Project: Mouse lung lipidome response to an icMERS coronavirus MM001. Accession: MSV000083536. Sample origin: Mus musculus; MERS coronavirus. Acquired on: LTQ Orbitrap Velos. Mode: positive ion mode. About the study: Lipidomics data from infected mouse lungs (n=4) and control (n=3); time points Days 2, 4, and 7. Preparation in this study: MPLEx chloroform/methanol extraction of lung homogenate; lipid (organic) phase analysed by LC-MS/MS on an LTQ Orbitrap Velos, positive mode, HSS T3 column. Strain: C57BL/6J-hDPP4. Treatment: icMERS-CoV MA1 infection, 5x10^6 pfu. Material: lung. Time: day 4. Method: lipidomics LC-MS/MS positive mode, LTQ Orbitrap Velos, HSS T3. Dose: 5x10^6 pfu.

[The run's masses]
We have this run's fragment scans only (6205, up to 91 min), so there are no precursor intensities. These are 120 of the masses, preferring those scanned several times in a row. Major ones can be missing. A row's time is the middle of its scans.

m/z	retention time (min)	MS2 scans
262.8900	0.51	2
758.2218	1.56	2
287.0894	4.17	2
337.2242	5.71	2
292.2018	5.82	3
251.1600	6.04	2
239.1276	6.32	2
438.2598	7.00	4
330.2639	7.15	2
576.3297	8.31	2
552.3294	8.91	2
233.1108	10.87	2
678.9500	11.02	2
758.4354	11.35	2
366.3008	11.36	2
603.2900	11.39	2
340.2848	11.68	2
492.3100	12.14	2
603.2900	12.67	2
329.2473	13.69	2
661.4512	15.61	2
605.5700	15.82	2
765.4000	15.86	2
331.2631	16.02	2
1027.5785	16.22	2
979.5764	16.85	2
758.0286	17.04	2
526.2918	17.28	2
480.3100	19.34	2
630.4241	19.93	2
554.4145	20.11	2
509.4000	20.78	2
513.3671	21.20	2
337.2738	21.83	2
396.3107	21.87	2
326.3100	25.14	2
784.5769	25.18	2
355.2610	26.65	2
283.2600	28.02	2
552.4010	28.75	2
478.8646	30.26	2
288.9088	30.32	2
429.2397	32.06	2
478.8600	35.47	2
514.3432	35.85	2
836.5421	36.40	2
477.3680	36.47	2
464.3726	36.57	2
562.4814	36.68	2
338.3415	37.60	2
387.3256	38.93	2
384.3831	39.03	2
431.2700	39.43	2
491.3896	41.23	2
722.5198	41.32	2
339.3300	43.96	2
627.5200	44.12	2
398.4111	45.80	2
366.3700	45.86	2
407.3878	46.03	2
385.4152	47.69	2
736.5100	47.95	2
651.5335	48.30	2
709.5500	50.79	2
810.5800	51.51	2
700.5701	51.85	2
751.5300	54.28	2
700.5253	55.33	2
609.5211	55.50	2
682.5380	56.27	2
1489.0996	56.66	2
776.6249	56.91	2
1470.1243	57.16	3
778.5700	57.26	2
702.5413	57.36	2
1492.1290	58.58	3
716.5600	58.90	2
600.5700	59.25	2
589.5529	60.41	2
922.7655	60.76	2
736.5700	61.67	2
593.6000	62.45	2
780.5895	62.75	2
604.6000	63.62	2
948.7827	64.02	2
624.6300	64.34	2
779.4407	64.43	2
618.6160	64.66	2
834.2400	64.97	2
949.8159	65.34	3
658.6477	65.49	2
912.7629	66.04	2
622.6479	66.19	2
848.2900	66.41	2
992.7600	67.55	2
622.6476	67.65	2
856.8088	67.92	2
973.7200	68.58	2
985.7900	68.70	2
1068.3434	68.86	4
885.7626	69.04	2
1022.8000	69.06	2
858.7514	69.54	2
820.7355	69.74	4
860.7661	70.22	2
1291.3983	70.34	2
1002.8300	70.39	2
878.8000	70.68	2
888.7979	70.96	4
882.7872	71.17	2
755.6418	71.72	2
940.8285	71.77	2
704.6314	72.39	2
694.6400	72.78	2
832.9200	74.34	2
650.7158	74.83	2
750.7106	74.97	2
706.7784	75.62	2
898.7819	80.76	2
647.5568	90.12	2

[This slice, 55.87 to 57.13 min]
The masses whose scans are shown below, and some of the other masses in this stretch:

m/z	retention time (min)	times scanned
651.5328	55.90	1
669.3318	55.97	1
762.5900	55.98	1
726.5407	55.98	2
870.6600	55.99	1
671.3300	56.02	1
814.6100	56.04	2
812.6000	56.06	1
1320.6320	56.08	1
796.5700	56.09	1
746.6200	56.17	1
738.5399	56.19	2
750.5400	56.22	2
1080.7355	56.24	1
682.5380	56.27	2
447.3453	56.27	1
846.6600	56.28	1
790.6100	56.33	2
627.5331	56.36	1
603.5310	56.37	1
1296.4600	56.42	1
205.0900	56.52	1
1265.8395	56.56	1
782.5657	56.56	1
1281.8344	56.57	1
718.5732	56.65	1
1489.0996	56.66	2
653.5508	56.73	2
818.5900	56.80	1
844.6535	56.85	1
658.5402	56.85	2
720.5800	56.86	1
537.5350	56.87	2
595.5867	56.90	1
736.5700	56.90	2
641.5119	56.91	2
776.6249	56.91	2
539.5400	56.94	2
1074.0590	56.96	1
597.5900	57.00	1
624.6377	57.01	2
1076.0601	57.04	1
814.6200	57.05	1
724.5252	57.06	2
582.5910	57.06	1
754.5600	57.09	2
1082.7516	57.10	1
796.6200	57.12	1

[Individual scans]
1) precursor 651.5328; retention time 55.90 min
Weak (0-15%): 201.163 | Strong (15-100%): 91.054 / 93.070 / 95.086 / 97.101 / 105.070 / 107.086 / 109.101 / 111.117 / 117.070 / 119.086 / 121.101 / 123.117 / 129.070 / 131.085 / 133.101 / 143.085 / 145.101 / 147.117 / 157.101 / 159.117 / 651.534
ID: Ion C43H71O4+, likely [M+H-H2O]+ of C43H72O5; structure open. Class: Glycerolipids.
Fragment ions:
651.534 = C43H71O4+ (precursor)
201.163 = C15H21+
159.117 = C12H15+
157.101 = C12H13+
147.117 = C11H15+
145.101 = C11H13+
143.085 = C11H11+
133.101 = C10H13+
131.085 = C10H11+
129.070 = C10H9+
123.117 = C9H15+
121.101 = C9H13+
119.086 = C9H11+
117.070 = C9H9+
111.117 = C8H15+
109.101 = C8H13+
107.086 = C8H11+
105.070 = C8H9+
97.101 = C7H13+
95.086 = C7H11+
93.070 = C7H9+
91.054 = C7H7+

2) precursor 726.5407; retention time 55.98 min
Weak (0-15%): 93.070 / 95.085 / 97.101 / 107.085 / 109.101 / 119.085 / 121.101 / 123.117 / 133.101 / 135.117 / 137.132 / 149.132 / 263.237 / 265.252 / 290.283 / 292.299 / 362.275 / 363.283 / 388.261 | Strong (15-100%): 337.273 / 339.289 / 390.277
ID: Ion C41H77NO7P+, likely [M+H]+ of C41H76NO7P; structure open.
Fragment ions:
339.289 = C21H39O3+
337.273 = C21H37O3+
292.299 = C20H38N+
109.101 = C8H13+
95.085 = C7H11+

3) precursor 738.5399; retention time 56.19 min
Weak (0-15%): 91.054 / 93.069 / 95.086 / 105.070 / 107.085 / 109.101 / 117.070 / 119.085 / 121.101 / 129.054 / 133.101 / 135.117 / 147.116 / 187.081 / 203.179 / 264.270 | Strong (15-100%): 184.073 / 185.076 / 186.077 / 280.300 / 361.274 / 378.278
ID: ether phosphatidylcholine; PC O-34:5; C42H76NO7P; [M+H]+. Sum composition; the individual chains are not resolved.
Fragment ions:
361.274 = C23H37O3+
280.300 = C19H38N+
264.270 = C18H34N+
203.179 = C15H23+
186.077 = C8H12NO4+
184.073 = C5H15NO4P+
133.101 = C10H13+
129.054 = C6H9O3+
121.101 = C9H13+
119.085 = C9H11+
117.070 = C9H9+
107.085 = C8H11+
105.070 = C8H9+
95.086 = C7H11+
93.069 = C7H9+
91.054 = C7H7+

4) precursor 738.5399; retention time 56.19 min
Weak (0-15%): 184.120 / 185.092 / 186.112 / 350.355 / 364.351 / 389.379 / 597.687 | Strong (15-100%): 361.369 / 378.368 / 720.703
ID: Best ion formula, uncertain: C42H77NO7P+. A better scan would help confirm this. Some main peaks are unassigned, so the spectrum may be mixed.

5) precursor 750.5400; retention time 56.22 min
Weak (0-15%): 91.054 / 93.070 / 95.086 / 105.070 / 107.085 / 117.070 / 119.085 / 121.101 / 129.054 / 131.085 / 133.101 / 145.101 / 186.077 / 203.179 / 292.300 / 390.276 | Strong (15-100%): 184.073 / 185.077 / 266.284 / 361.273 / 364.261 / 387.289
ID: The ion is C43H77NO7P+. Class: Glycerophospholipids.
Fragment ions:
387.289 = C25H39O3+
361.273 = C23H37O3+
292.300 = C20H38N+
266.284 = C18H36N+
203.179 = C15H23+
184.073 = C5H15NO4P+
145.101 = C11H13+
133.101 = C10H13+
131.085 = C10H11+
129.054 = C6H9O3+
121.101 = C9H13+
119.085 = C9H11+
117.070 = C9H9+
107.085 = C8H11+
105.070 = C8H9+
95.086 = C7H11+
93.070 = C7H9+
91.054 = C7H7+

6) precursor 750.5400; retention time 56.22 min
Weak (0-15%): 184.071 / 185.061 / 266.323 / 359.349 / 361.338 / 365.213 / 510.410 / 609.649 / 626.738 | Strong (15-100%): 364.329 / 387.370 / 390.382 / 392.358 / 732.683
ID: The ion is C43H77NO7P+. A better scan would help confirm this.

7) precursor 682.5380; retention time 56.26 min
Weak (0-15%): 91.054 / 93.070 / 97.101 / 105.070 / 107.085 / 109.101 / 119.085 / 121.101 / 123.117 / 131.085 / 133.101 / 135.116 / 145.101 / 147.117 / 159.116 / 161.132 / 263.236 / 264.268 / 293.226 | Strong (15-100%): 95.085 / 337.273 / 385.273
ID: Best ion formula, uncertain: C43H72NO5+.
Fragment ions:
385.273 = C25H37O3+
337.273 = C21H37O3+
293.226 = C22H29+
264.268 = C18H34N+
263.236 = C18H31O+
161.132 = C12H17+
159.116 = C12H15+
147.117 = C11H15+
145.101 = C11H13+
135.116 = C10H15+
133.101 = C10H13+
131.085 = C10H11+
123.117 = C9H15+
121.101 = C9H13+
119.085 = C9H11+
109.101 = C8H13+
107.085 = C8H11+
105.070 = C8H9+
97.101 = C7H13+
95.085 = C7H11+
93.070 = C7H9+
91.054 = C7H7+

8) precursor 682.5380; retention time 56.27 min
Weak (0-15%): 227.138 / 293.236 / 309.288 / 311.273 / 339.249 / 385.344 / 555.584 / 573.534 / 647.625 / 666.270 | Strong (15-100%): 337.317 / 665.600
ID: The ion is C43H72NO5+. A better scan would help confirm this. Some main peaks are unassigned, so the spectrum may be mixed.

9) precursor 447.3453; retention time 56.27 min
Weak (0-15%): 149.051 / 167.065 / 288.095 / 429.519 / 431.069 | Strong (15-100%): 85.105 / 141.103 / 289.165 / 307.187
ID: Ranked ion formulas (unconfirmed): C23H47N2O6+ 0.11.

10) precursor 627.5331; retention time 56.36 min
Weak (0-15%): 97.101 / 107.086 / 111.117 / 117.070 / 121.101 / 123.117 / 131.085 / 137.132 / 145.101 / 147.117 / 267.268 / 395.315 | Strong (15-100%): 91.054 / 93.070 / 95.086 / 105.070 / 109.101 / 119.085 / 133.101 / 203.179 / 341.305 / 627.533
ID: Ion C41H71O4+, likely [M+H-H2O]+ of C41H72O5; structure open. Class: Glycerolipids.
Fragment ions:
627.533 = C41H71O4+ (precursor)
395.315 = C24H43O4+
341.305 = C21H41O3+
267.268 = C18H35O+
203.179 = C15H23+
147.117 = C11H15+
145.101 = C11H13+
137.132 = C10H17+
133.101 = C10H13+
131.085 = C10H11+
123.117 = C9H15+
121.101 = C9H13+
119.085 = C9H11+
117.070 = C9H9+
111.117 = C8H15+
109.101 = C8H13+
107.086 = C8H11+
105.070 = C8H9+
97.101 = C7H13+
95.086 = C7H11+
93.070 = C7H9+
91.054 = C7H7+

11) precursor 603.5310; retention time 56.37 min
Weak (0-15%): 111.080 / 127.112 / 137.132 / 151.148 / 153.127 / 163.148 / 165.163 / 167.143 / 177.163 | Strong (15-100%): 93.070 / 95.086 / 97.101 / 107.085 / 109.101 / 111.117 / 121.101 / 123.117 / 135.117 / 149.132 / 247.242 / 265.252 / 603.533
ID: Ion C39H71O4+, likely [M+H-H2O]+ of C39H72O5; structure open. Class: Glycerolipids.
Fragment ions:
603.533 = C39H71O4+ (precursor)
265.252 = C18H33O+
247.242 = C18H31+
177.163 = C13H21+
167.143 = C11H19O+
165.163 = C12H21+
163.148 = C12H19+
153.127 = C10H17O+
151.148 = C11H19+
149.132 = C11H17+
137.132 = C10H17+
135.117 = C10H15+
127.112 = C8H15O+
123.117 = C9H15+
121.101 = C9H13+
111.117 = C8H15+
111.080 = C7H11O+
109.101 = C8H13+
107.085 = C8H11+
97.101 = C7H13+
95.086 = C7H11+
93.070 = C7H9+

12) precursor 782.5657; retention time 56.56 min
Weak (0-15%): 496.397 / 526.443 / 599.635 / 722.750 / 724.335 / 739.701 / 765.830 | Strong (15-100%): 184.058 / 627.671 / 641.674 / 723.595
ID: Best ion formula, uncertain: C44H81NO8P+.

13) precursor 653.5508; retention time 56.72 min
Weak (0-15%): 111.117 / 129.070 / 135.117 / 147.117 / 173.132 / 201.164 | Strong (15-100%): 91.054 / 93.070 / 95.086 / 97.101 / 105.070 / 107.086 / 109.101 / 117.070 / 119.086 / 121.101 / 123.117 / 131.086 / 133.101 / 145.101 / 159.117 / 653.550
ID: The ion is C43H73O4+. Class: Glycerolipids.
Fragment ions:
653.550 = C43H73O4+ (precursor)
201.164 = C15H21+
173.132 = C13H17+
159.117 = C12H15+
147.117 = C11H15+
145.101 = C11H13+
135.117 = C10H15+
133.101 = C10H13+
131.086 = C10H11+
129.070 = C10H9+
123.117 = C9H15+
121.101 = C9H13+
119.086 = C9H11+
117.070 = C9H9+
111.117 = C8H15+
109.101 = C8H13+
107.086 = C8H11+
105.070 = C8H9+
97.101 = C7H13+
95.086 = C7H11+
93.070 = C7H9+
91.054 = C7H7+

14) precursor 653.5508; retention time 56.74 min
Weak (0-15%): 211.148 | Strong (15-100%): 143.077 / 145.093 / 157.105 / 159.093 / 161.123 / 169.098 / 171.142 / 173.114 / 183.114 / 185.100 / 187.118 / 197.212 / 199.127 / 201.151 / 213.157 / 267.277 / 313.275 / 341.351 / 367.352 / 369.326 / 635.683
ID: The ion is C43H73O4+. A better scan would help confirm this.

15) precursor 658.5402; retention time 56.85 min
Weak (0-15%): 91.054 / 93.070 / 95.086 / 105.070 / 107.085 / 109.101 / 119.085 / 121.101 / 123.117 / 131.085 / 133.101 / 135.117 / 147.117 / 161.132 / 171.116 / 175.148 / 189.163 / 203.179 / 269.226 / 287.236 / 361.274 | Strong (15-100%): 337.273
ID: Best ion formula, uncertain: C41H72NO5+.
Fragment ions:
361.274 = C23H37O3+
337.273 = C21H37O3+
287.236 = C20H31O+
269.226 = C20H29+
203.179 = C15H23+
189.163 = C14H21+
171.116 = C13H15+
161.132 = C12H17+
147.117 = C11H15+
135.117 = C10H15+
133.101 = C10H13+
131.085 = C10H11+
123.117 = C9H15+
121.101 = C9H13+
119.085 = C9H11+
109.101 = C8H13+
107.085 = C8H11+
105.070 = C8H9+
95.086 = C7H11+
93.070 = C7H9+
91.054 = C7H7+

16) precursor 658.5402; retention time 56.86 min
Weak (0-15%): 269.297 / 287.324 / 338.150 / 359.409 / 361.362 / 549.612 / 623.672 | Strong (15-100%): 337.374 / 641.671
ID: The ion is C41H72NO5+. A better scan would help confirm this. Some main peaks are unassigned, so the spectrum may be mixed.

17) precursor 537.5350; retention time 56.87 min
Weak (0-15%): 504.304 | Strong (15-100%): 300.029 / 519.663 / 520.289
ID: The ion is C34H69N2O2+. A better scan would help confirm this. Some main peaks are unassigned, so the spectrum may be mixed.

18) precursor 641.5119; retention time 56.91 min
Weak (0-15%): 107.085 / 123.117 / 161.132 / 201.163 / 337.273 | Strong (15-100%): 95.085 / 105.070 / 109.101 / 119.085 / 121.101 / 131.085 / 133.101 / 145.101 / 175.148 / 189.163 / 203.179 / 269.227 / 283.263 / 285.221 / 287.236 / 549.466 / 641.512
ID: Best ion formula, uncertain: C41H69O5+.
Fragment ions:
641.512 = C41H69O5+ (precursor)
549.466 = C38H61O2+
337.273 = C21H37O3+
287.236 = C20H31O+
285.221 = C20H29O+
283.263 = C18H35O2+
269.227 = C20H29+
203.179 = C15H23+
201.163 = C15H21+
189.163 = C14H21+
175.148 = C13H19+
161.132 = C12H17+
145.101 = C11H13+
133.101 = C10H13+
131.085 = C10H11+
123.117 = C9H15+
121.101 = C9H13+
119.085 = C9H11+
109.101 = C8H13+
107.085 = C8H11+
105.070 = C8H9+
95.085 = C7H11+

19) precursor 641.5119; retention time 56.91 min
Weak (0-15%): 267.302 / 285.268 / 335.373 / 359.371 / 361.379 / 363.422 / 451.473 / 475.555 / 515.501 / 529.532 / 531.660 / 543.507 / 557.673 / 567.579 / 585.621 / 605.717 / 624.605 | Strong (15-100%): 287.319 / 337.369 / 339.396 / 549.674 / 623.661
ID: Best ion formula, uncertain: C41H69O5+. A better scan would help confirm this. Some main peaks are unassigned, so the spectrum may be mixed.

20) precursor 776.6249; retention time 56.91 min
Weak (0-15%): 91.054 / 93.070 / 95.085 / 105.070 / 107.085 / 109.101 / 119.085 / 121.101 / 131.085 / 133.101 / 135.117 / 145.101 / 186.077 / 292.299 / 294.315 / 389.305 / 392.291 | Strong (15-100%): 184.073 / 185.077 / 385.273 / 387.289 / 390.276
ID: Fragments with one fitting formula: 133.101 C10H13+, 121.101 C9H13+, 119.085 C9H11+, 107.085 C8H11+, 105.070 C8H9+, 95.085 C7H11+, 93.070 C7H9+, 91.054 C7H7+.

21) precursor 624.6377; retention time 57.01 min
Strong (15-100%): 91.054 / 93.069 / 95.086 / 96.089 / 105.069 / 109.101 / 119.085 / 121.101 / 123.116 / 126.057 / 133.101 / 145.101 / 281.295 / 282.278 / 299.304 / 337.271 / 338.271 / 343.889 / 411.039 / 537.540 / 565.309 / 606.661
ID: Fragments with one fitting formula: 145.101 C11H13+, 133.101 C10H13+, 123.116 C9H15+, 121.101 C9H13+, 119.085 C9H11+, 109.101 C8H13+, 105.069 C8H9+, 95.086 C7H11+, 93.069 C7H9+, 91.054 C7H7+.

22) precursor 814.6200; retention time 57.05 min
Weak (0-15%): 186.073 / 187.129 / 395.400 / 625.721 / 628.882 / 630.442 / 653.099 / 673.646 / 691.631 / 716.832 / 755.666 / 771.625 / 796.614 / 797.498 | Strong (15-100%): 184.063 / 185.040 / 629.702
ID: Best ion formula, uncertain: C49H84NO8+. A better scan would help confirm this. Some main peaks are unassigned, so the spectrum may be mixed.

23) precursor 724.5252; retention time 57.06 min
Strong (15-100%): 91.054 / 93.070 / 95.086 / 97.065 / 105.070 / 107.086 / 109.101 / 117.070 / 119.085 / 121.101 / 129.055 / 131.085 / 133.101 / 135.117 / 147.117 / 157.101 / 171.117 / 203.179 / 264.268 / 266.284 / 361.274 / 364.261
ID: The ion is C41H75NO7P+.
Fragment ions:
361.274 = C23H37O3+
266.284 = C18H36N+
264.268 = C18H34N+
203.179 = C15H23+
171.117 = C13H15+
157.101 = C12H13+
147.117 = C11H15+
135.117 = C10H15+
133.101 = C10H13+
131.085 = C10H11+
129.055 = C6H9O3+
121.101 = C9H13+
119.085 = C9H11+
117.070 = C9H9+
109.101 = C8H13+
107.086 = C8H11+
105.070 = C8H9+
97.065 = C6H9O+
95.086 = C7H11+
93.070 = C7H9+
91.054 = C7H7+

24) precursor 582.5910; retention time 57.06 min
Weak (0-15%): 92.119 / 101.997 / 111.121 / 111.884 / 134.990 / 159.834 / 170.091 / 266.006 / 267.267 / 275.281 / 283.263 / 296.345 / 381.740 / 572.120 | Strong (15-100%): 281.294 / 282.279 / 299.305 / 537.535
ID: [M+NH4]+ of C36H72N2O2; a weak lead is N-[2-(hexadecanoylamino)ethyl]octadecanamide, CCCCCCCCCCCCCCCCCC(=O)NCCNC(=O)CCCCCCCCCCCCCCC or something close to it.
Fragment ions:
537.535 = C34H69N2O2+
299.305 = C18H39N2O+
283.263 = C18H35O2+
282.279 = C18H36NO+
281.294 = C18H37N2+

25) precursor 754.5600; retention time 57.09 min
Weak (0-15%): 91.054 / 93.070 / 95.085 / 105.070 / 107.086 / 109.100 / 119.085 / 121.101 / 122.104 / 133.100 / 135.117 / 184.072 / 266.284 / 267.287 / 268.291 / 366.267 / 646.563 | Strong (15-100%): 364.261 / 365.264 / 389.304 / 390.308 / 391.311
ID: Fragments with one fitting formula: 135.117 C10H15+, 121.101 C9H13+, 119.085 C9H11+, 107.086 C8H11+, 105.070 C8H9+, 95.085 C7H11+, 93.070 C7H9+, 91.054 C7H7+.

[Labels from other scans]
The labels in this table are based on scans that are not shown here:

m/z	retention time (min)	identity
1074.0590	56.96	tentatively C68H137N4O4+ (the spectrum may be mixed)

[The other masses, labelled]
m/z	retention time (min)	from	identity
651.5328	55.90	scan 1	probably C43H72O5 [M+H-H2O]+
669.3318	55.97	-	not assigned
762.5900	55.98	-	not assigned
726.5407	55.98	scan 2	probably C41H76NO7P [M+H]+
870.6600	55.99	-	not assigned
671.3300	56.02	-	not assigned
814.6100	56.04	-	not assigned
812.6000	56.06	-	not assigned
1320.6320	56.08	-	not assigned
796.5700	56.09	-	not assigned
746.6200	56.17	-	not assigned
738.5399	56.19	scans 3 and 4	PC O-34:5, C42H76NO7P [M+H]+
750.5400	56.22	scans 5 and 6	C43H77NO7P+
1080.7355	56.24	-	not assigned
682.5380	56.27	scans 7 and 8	tentatively C43H72NO5+
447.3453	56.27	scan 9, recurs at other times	not assigned (perhaps background, or a peak's tail)
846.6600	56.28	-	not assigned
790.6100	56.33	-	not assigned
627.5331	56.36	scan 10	probably C41H72O5 [M+H-H2O]+
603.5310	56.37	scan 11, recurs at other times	probably C39H72O5 [M+H-H2O]+ (perhaps background, or a peak's tail)
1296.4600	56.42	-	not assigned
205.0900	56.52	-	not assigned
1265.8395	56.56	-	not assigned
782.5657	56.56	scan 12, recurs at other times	tentatively C44H81NO8P+ (perhaps background, or a peak's tail)
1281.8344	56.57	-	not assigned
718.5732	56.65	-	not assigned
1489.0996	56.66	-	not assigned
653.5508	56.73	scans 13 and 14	C43H73O4+
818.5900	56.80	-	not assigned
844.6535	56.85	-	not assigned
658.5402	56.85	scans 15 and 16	tentatively C41H72NO5+
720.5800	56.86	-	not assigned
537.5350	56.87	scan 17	probably C34H69N2O2+ (the spectrum may be mixed)
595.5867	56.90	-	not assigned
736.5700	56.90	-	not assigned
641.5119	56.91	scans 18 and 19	tentatively C41H69O5+
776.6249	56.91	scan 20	not assigned
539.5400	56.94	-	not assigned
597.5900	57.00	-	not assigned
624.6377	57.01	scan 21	not assigned
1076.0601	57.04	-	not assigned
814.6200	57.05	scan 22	tentatively C49H84NO8+ (the spectrum may be mixed)
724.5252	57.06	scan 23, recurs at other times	C41H75NO7P+ (perhaps background, or a peak's tail)
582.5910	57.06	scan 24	tentatively N-[2-(hexadecanoylamino)ethyl]octadecanamide or an isomer, C36H72N2O2 [M+NH4]+, usually a lab contaminant
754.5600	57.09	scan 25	not assigned
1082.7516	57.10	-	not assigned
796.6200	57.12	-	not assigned